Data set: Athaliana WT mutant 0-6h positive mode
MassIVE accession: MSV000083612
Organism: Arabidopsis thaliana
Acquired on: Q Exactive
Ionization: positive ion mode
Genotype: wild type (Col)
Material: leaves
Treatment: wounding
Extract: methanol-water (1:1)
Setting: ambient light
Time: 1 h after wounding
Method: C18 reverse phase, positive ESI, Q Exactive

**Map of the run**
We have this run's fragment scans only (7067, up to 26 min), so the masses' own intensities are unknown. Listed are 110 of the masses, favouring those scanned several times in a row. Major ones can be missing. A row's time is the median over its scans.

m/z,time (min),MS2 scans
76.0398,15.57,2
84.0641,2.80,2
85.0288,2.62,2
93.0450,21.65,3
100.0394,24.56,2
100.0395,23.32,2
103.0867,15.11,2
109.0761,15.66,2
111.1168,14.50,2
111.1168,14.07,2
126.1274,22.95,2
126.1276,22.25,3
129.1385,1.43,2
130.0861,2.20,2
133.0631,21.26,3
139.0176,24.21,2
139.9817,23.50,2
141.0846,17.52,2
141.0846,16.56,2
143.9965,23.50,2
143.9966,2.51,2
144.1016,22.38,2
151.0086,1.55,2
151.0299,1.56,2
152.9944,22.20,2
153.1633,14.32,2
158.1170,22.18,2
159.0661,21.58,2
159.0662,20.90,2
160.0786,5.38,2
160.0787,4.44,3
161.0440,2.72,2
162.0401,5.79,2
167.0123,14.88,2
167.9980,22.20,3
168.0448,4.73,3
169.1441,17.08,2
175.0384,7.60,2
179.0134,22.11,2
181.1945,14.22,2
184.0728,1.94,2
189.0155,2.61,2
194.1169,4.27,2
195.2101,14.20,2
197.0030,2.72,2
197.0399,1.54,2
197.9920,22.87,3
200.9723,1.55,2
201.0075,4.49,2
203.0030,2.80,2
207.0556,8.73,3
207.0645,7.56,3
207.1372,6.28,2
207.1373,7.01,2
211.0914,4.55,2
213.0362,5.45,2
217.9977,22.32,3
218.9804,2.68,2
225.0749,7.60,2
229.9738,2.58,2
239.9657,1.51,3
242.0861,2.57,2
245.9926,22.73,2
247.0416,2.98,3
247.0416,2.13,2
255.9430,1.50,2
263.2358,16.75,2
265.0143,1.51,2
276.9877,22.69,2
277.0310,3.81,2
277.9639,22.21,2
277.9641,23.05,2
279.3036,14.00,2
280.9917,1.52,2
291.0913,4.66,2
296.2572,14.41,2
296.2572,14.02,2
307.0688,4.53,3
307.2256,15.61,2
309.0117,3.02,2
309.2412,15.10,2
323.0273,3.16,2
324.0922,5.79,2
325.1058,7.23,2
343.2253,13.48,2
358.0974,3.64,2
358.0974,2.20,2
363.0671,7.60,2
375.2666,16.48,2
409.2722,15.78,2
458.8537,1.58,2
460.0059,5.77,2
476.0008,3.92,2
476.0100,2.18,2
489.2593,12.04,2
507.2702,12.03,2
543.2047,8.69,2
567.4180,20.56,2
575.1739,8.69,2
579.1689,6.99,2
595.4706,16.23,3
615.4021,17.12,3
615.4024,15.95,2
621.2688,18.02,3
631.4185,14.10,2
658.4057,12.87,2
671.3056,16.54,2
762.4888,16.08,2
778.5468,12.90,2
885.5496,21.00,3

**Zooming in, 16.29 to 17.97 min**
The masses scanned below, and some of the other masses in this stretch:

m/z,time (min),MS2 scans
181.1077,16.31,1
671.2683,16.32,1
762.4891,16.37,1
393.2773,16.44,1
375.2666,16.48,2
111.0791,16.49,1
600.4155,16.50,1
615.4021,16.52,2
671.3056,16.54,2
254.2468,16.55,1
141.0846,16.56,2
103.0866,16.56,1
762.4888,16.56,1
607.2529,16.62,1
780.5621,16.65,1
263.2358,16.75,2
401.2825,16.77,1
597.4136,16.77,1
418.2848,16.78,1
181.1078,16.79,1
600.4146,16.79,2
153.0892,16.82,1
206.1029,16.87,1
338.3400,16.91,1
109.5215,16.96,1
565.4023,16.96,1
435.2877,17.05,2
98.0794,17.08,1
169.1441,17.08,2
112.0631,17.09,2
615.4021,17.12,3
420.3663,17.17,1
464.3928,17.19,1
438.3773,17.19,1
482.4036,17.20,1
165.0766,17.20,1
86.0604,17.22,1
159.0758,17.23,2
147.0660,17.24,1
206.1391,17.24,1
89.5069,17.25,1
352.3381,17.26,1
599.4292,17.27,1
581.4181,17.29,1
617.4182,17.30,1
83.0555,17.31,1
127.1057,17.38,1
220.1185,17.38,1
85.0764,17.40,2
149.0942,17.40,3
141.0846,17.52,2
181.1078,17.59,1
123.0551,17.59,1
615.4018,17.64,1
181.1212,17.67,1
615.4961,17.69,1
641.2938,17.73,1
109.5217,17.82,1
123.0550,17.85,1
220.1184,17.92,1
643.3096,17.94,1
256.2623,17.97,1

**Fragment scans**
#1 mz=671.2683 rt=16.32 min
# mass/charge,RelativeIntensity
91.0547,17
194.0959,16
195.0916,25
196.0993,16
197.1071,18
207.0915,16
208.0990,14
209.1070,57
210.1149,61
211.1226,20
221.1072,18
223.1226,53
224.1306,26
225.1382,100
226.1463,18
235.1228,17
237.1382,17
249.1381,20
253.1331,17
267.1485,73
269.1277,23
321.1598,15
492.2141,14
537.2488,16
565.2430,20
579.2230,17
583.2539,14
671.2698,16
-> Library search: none. Candidate ion formulas, none certain: C33H45ClN2NaO9+ 0.13. Small ions: 91.0547 C7H7+.

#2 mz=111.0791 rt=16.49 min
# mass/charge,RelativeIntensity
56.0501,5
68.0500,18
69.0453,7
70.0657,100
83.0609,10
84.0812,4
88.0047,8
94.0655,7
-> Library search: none. No formula scored well. Small ions: 83.0609 C4H7N2+, 70.0657 C4H8N+, 69.0453 C3H5N2+, 68.0500 C4H6N+, 56.0501 C3H6N+.

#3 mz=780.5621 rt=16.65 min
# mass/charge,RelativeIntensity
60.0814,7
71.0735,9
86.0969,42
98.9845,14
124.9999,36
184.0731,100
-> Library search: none. No formula scored well. Small ions: 86.0969 C5H12N+, 60.0814 C3H10N+.

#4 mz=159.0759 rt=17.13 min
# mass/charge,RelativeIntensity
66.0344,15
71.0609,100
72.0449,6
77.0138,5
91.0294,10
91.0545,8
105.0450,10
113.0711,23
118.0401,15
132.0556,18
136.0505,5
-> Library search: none. Candidate ion formulas, none certain: C6H11N2O3+ 0.93. The first would be C6H10N2O3 as [M+H]+. If C6H11N2O3+: assigned ions: 113.0711 C5H9N2O+, 105.0450 C6H5N2+, 91.0294 C5H3N2+, 77.0138 C4HN2+, 72.0449 C3H6NO+, 71.0609 C3H7N2+, 66.0344 C4H4N+. Losses from the precursor: CH2O2 to 113.0711, 3 H2O to 105.0450.

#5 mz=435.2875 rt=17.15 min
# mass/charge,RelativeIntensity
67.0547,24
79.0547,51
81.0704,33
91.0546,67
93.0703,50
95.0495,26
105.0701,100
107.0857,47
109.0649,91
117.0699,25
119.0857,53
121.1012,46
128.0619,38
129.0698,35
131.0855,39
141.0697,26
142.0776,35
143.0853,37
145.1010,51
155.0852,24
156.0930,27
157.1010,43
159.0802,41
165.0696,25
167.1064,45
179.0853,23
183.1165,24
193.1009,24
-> Tentative composition C29H39O3+. A better scan would help confirm this.
Fragment ions:
- 193.1009: C15H13+
- 183.1165: C14H15+
- 179.0853: C14H11+
- 167.1064: C10H15O2+
- 165.0696: C13H9+
- 159.0802: C11H11O+
- 157.1010: C12H13+
- 156.0930: C12H12+•
- 155.0852: C12H11+
- 145.1010: C11H13+
- 143.0853: C11H11+
- 142.0776: C11H10+•
- 141.0697: C11H9+
- 131.0855: C10H11+
- 129.0698: C10H9+
- 128.0619: C10H8+•
- 121.1012: C9H13+
- 119.0857: C9H11+
- 117.0699: C9H9+
- 109.0649: C7H9O+
- 107.0857: C8H11+
- 105.0701: C8H9+
- 95.0495: C6H7O+
- 93.0703: C7H9+
- 91.0546: C7H7+
- 81.0704: C6H9+
- 79.0547: C6H7+
- 67.0547: C5H7+

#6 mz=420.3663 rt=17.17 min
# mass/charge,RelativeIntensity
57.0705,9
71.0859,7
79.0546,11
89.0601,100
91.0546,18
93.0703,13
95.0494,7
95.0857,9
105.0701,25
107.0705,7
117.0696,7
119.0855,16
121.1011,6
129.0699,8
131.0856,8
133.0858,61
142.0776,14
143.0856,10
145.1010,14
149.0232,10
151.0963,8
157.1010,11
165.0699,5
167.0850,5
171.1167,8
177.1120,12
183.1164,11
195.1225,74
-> Tentative composition C23H50NO5+. Another ion of the same compound would help confirm this.
Fragment ions:
- 195.1225: C8H19O5+
- 171.1167: C13H15+
- 157.1010: C12H13+
- 151.0963: C6H15O4+
- 145.1010: C11H13+
- 143.0856: C11H11+
- 131.0856: C10H11+
- 129.0699: C10H9+
- 121.1011: C9H13+
- 119.0855: C9H11+
- 117.0696: C9H9+
- 107.0705: C4H11O3+
- 105.0701: C8H9+
- 95.0857: C7H11+
- 95.0494: C6H7O+
- 93.0703: C7H9+
- 91.0546: C7H7+
- 79.0546: C6H7+
- 71.0859: C5H11+
- 57.0705: C4H9+

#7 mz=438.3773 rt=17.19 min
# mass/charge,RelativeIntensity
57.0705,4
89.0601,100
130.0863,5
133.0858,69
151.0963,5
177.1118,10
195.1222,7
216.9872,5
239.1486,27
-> C23H52NO6+; most likely C23H48O6 as [M+NH4]+. No structure assigned. Likely class: Organooxygen compounds.
Candidates for C23H48O6 [M+NH4]+, with the chance of each:
- 0.20 2-[2-[2-[2-(2-tridecoxyethoxy)ethoxy]ethoxy]ethoxy]ethanol, CCCCCCCCCCCCCOCCOCCOCCOCCOCCO
- 0.11 CCCCCCCCCCCC(C)OCCOCCOCCOCCOCCO (in silico)
- 0.69 none of these
Fragment ions:
- 239.1486: C10H23O6+
- 195.1222: C8H19O5+
- 151.0963: C6H15O4+
- 57.0705: C4H9+

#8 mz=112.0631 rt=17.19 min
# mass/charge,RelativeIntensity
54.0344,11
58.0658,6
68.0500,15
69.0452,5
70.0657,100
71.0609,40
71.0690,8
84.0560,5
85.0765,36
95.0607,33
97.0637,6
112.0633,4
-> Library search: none. No formula scored well. Small ions: 95.0607 C5H7N2+, 84.0560 C3H6N3+, 71.0609 C3H7N2+, 70.0657 C4H8N+, 68.0500 C4H6N+, 58.0658 C3H8N+, 54.0344 C3H4N+.

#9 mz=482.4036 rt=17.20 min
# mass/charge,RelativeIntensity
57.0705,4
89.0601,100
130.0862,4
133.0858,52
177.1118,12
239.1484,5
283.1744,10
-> C25H56NO7+; most likely C25H52O7 as [M+NH4]+. No structure assigned. Likely class: Organooxygen compounds.
Candidates for C25H52O7 [M+NH4]+, with the chance of each:
- 0.24 CCCCCCCCCCCCCOCCOCCOCCOCCOCCOCCO
- 0.08 CCCCCCCCCCCC(C)OCCOCCOCCOCCOCCOCCO (in silico)
- 0.68 none of these
Fragment ions:
- 57.0705: C4H9+

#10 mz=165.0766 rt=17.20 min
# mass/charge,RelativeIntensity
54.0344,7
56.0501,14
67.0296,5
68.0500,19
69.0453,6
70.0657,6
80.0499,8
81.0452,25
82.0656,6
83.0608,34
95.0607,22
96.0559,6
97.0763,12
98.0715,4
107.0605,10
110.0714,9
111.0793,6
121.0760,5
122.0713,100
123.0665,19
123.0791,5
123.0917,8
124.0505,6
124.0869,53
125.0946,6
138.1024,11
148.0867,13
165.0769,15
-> C7H9N4O+; most likely C7H8N4O as [M+H]+. No structure assigned.
Fragment ions:
- 165.0769: C7H9N4O+ precursor
- 124.0505: C5H6N3O+ (C2H3N lost)
- 123.0665: C5H7N4+ (C2H2O lost)
- 122.0713: C6H8N3+ (HNCO lost)
- 110.0714: C5H8N3+ (C2HNO lost)
- 107.0605: C6H7N2+ (CH2N2O lost)
- 98.0715: C4H8N3+ (C3HNO lost)
- 97.0763: C5H9N2+ (C2N2O lost)
- 96.0559: C4H6N3+ (C3H3NO lost)
- 95.0607: C5H7N2+ (C2H2N2O lost)
- 83.0608: C4H7N2+ (C3H2N2O lost)
- 82.0656: C5H8N+ (C2HN3O lost)
- 81.0452: C4H5N2+ (C3H4N2O lost)
- 80.0499: C5H6N+ (C2H3N3O lost)
- 70.0657: C4H8N+ (C3HN3O lost)
- 69.0453: C3H5N2+ (C4H4N2O lost)
- 68.0500: C4H6N+ (C3H3N3O lost)
- 67.0296: C3H3N2+ (C4H6N2O lost)
- 56.0501: C3H6N+
- 54.0344: C3H4N+

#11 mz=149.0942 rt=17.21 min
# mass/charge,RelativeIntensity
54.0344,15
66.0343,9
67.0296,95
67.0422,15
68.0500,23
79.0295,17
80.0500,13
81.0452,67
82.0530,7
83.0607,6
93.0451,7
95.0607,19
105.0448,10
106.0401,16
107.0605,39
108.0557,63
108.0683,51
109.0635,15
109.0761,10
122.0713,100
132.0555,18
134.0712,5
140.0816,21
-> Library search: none. No formula scored well. Small ions: 122.0713 C6H8N3+, 109.0761 C6H9N2+, 108.0557 C5H6N3+, 107.0605 C6H7N2+, 106.0401 C5H4N3+, 105.0448 C6H5N2+, 95.0607 C5H7N2+, 93.0451 C5H5N2+, 83.0607 C4H7N2+, 81.0452 C4H5N2+, 80.0500 C5H6N+, 79.0295 C4H3N2+.

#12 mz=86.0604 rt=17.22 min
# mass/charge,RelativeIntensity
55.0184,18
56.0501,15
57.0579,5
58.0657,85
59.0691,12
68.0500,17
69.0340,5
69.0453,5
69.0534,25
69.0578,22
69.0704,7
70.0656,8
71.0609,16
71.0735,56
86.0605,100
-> C4H8NO+; most likely C4H7NO as [M+H]+. No structure assigned.
Candidates for C4H7NO [M+H]+, with the chance of each:
- 0.15 Methacrylamide, C=C(C)C(N)=O
- 0.85 none of these
Fragment ions:
- 86.0605: C4H8NO+ precursor
- 69.0340: C4H5O+ (NH3 lost)
- 68.0500: C4H6N+ (H2O lost)
- 58.0657: C3H8N+ (CO lost)
- 56.0501: C3H6N+ (CH2O lost)
- 55.0184: C3H3O+ (CH5N lost)

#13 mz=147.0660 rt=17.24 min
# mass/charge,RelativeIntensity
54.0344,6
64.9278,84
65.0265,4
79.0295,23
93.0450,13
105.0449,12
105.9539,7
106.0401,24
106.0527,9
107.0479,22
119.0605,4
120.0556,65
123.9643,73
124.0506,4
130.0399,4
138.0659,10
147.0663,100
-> C7H7N4+; most likely C7H6N4 as [M+H]+. No structure assigned.
Fragment ions:
- 147.0663: C7H7N4+ precursor
- 130.0399: C7H4N3+ (NH3 lost)
- 120.0556: C6H6N3+ (HCN lost)
- 107.0479: C5H5N3+•
- 106.0527: C6H6N2+•
- 106.0401: C5H4N3+ (C2H3N lost)
- 105.0449: C6H5N2+ (CH2N2 lost)
- 93.0450: C5H5N2+ (C2H2N2 lost)
- 79.0295: C4H3N2+ (C3H4N2 lost)
- 54.0344: C3H4N+ (C4H3N3 lost)

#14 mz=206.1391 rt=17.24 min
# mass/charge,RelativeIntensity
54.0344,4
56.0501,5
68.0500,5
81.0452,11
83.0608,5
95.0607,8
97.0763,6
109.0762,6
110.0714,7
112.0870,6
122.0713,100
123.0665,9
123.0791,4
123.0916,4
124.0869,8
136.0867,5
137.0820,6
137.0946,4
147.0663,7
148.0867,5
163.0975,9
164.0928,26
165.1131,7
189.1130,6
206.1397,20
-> Tentative composition C10H16N5+.
Fragment ions:
- 206.1397: C10H16N5+ precursor
- 189.1130: C10H13N4+ (NH3 lost)
- 165.1131: C8H13N4+ (C2H3N lost)
- 164.0928: C7H10N5+ (C3H6 lost)
- 163.0975: C8H11N4+ (C2H5N lost)
- 148.0867: C8H10N3+ (C2H6N2 lost)
- 147.0663: C7H7N4+ (C3H9N lost)
- 137.0820: C6H9N4+ (C4H7N lost)
- 136.0867: C7H10N3+ (C3H6N2 lost)
- 124.0869: C6H10N3+ (C4H6N2 lost)
- 123.0916: C7H11N2+ (C3H5N3 lost)
- 123.0665: C5H7N4+ (C5H9N lost)
- 122.0713: C6H8N3+ (C4H8N2 lost)
- 112.0870: C5H10N3+ (C5H6N2 lost)
- 110.0714: C5H8N3+ (C5H8N2 lost)
- 109.0762: C6H9N2+ (C4H7N3 lost)
- 97.0763: C5H9N2+
- 95.0607: C5H7N2+
- 83.0608: C4H7N2+
- 81.0452: C4H5N2+
- 68.0500: C4H6N+
- 56.0501: C3H6N+
- 54.0344: C3H4N+

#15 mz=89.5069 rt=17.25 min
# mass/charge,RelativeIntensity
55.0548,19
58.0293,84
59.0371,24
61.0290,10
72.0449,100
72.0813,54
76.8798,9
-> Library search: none. No formula scored well.

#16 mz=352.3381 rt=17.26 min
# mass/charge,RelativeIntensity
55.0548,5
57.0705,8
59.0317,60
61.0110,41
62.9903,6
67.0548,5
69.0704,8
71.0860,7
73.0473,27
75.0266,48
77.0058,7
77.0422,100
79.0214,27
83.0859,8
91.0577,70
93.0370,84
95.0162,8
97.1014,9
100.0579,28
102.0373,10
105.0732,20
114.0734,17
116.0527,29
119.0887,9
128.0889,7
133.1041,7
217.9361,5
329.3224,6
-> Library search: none. No formula scored well. Small ions: 97.1014 C7H13+, 83.0859 C6H11+, 71.0860 C5H11+, 69.0704 C5H9+, 67.0548 C5H7+, 57.0705 C4H9+.

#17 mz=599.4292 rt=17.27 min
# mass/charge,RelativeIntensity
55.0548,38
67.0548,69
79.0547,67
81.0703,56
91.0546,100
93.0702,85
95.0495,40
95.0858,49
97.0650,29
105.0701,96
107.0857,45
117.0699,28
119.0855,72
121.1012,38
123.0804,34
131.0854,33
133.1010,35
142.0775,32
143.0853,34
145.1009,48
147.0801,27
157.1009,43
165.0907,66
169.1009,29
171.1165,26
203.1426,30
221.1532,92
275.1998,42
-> Tentative composition C35H60NaO6+. This spectrum alone may not be enough to confirm it.
Candidates for C35H60O6 [M+Na]+, with the chance of each:
- 0.12 Daucosterol, CCC(CCC(C)C1CCC2C3CC=C4CC(OC5OC(CO)C(O)C(O)C5O)CCC4(C)C3CCC12C)C(C)C
- 0.88 none of these
Fragment ions:
- 275.1998: C16H28NaO2+
- 221.1532: C14H21O2+
- 203.1426: C14H19O+
- 171.1165: C13H15+
- 169.1009: C13H13+
- 165.0907: C10H13O2+
- 157.1009: C12H13+
- 147.0801: C10H11O+
- 145.1009: C11H13+
- 143.0853: C11H11+
- 142.0775: C11H10+•
- 133.1010: C10H13+
- 131.0854: C10H11+
- 123.0804: C8H11O+
- 121.1012: C9H13+
- 119.0855: C9H11+
- 117.0699: C9H9+
- 107.0857: C8H11+
- 105.0701: C8H9+
- 97.0650: C6H9O+
- 95.0858: C7H11+
- 95.0495: C6H7O+
- 93.0702: C7H9+
- 91.0546: C7H7+
- 81.0703: C6H9+
- 79.0547: C6H7+
- 67.0548: C5H7+
- 55.0548: C4H7+

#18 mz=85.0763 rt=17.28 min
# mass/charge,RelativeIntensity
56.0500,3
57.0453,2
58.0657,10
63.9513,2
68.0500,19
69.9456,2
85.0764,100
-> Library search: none. No formula scored well. Losses from the precursor: NH3 to 68.0500, HCN to 58.0657, C2H4 to 57.0453. Small ions: 68.0500 C4H6N+, 58.0657 C3H8N+, 57.0453 C2H5N2+, 56.0500 C3H6N+.

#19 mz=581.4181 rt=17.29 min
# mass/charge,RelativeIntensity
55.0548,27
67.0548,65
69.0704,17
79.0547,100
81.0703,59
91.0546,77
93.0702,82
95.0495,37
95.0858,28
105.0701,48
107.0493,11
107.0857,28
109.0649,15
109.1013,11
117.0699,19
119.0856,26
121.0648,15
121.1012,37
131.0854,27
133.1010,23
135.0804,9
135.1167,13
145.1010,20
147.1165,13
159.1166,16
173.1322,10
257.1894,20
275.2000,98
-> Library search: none. No formula scored well. Small ions: 173.1322 C13H17+, 159.1166 C12H15+, 147.1165 C11H15+, 145.1010 C11H13+, 135.1167 C10H15+, 135.0804 C9H11O+, 133.1010 C10H13+, 131.0854 C10H11+, 121.1012 C9H13+, 121.0648 C8H9O+, 119.0856 C9H11+, 117.0699 C9H9+, 109.1013 C8H13+, 109.0649 C7H9O+, 107.0857 C8H11+, 107.0493 C7H7O+, 105.0701 C8H9+, 95.0858 C7H11+, 95.0495 C6H7O+, 93.0702 C7H9+, 91.0546 C7H7+, 81.0703 C6H9+, 79.0547 C6H7+, 69.0704 C5H9+, 67.0548 C5H7+, 55.0548 C4H7+.

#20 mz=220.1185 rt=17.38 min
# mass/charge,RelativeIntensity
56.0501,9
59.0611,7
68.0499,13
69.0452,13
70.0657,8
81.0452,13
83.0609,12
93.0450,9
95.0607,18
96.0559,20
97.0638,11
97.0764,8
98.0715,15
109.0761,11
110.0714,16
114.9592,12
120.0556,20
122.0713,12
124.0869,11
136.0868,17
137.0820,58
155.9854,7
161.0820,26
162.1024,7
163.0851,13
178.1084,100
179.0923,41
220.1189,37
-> Tentative composition C10H14N5O+.
Fragment ions:
- 220.1189: C10H14N5O+ precursor
- 179.0923: C8H11N4O+ (C2H3N lost)
- 178.1084: C8H12N5+ (C2H2O lost)
- 163.0851: C7H9N5+•
- 162.1024: C9H12N3+ (CH2N2O lost)
- 161.0820: C8H9N4+ (C2H5NO lost)
- 137.0820: C6H9N4+ (C4H5NO lost)
- 136.0868: C7H10N3+ (C3H4N2O lost)
- 124.0869: C6H10N3+ (C4H4N2O lost)
- 122.0713: C6H8N3+ (C4H6N2O lost)
- 120.0556: C6H6N3+
- 110.0714: C5H8N3+
- 109.0761: C6H9N2+
- 98.0715: C4H8N3+
- 97.0764: C5H9N2+
- 96.0559: C4H6N3+
- 95.0607: C5H7N2+
- 93.0450: C5H5N2+
- 83.0609: C4H7N2+
- 81.0452: C4H5N2+
- 70.0657: C4H8N+
- 69.0452: C3H5N2+
- 68.0499: C4H6N+
- 59.0611: C2H7N2+
- 56.0501: C3H6N+

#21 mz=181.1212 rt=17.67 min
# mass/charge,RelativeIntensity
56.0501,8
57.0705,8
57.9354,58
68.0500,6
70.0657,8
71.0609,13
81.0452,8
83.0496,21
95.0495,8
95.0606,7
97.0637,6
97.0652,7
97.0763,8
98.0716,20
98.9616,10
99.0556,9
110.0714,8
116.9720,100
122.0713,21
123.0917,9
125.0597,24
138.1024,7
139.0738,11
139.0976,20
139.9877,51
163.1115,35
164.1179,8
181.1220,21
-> Tentative composition C11H17O2+. Some main peaks are unassigned, so the spectrum may be mixed.

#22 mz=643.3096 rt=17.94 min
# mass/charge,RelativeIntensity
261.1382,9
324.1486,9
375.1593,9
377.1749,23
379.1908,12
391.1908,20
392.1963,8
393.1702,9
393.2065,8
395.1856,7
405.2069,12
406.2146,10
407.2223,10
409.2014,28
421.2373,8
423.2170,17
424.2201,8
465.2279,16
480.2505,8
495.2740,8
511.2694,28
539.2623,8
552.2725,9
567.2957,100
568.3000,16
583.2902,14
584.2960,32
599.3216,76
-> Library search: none. No formula scored well. Losses from the precursor: CO2 to 599.3216, C2H4O2 to 583.2902, C5H8O4 to 511.2694.

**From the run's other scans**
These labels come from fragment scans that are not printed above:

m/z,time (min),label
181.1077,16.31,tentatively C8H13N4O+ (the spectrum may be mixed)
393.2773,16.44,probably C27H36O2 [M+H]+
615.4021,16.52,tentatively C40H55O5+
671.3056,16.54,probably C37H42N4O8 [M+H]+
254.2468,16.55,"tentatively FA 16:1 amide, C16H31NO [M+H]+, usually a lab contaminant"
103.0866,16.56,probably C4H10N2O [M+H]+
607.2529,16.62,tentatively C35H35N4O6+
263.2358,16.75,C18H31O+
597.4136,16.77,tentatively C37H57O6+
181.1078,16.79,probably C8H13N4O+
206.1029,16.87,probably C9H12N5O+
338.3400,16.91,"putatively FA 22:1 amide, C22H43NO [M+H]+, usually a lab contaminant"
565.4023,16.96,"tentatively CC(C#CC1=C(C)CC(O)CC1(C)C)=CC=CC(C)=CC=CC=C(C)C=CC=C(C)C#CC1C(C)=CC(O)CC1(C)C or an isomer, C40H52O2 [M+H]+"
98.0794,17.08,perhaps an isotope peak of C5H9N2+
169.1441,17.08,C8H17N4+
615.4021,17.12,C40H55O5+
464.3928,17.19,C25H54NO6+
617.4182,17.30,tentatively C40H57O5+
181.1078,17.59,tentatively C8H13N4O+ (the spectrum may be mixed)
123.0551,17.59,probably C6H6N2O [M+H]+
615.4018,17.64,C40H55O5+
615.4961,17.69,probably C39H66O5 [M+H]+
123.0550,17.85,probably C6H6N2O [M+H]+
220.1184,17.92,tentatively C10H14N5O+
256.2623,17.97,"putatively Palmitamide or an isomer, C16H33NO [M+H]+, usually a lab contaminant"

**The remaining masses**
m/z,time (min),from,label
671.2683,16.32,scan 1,not assigned
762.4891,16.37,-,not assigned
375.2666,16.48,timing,probably [M+H-H2O]+ of the molecule that gives 393.2773 (C27H36O2)
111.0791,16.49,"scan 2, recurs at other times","not assigned (perhaps background, or a peak's tail)"
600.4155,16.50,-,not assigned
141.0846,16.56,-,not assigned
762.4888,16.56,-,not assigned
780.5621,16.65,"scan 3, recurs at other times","not assigned (perhaps background, or a peak's tail)"
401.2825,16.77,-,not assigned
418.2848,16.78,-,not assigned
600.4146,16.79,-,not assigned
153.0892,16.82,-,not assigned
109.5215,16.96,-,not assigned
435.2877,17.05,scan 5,tentatively C29H39O3+
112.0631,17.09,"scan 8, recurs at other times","not assigned (perhaps background, or a peak's tail)"
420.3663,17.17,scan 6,tentatively C23H50NO5+
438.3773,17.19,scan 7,probably C23H48O6 [M+NH4]+
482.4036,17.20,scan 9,probably C25H52O7 [M+NH4]+
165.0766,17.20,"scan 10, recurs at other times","probably C7H8N4O [M+H]+ (perhaps background, or a peak's tail)"
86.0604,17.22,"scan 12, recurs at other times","probably C4H7NO [M+H]+ (perhaps background, or a peak's tail)"
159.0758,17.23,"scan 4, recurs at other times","not assigned (perhaps background, or a peak's tail)"
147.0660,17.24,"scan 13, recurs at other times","probably C7H6N4 [M+H]+ (perhaps background, or a peak's tail)"
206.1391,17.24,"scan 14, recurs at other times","tentatively C10H16N5+ (perhaps background, or a peak's tail)"
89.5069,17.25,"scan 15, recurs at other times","not assigned (perhaps background, or a peak's tail)"
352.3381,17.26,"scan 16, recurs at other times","not assigned (perhaps background, or a peak's tail)"
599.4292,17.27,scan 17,tentatively C35H60NaO6+
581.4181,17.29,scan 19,not assigned
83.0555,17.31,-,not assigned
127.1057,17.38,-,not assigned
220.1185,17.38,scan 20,tentatively C10H14N5O+
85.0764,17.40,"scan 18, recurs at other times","not assigned (perhaps background, or a peak's tail)"
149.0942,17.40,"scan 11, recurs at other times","not assigned (perhaps background, or a peak's tail)"
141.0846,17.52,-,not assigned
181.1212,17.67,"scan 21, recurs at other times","tentatively C11H17O2+ (the spectrum may be mixed) (perhaps background, or a peak's tail)"
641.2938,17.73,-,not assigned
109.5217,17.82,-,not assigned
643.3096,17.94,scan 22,not assigned

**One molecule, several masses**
- At 16.44 min, 2 masses probably come from one molecule, C27H36O2: 393.2773 [M+H]+ and 375.2666 [M+H-H2O]+.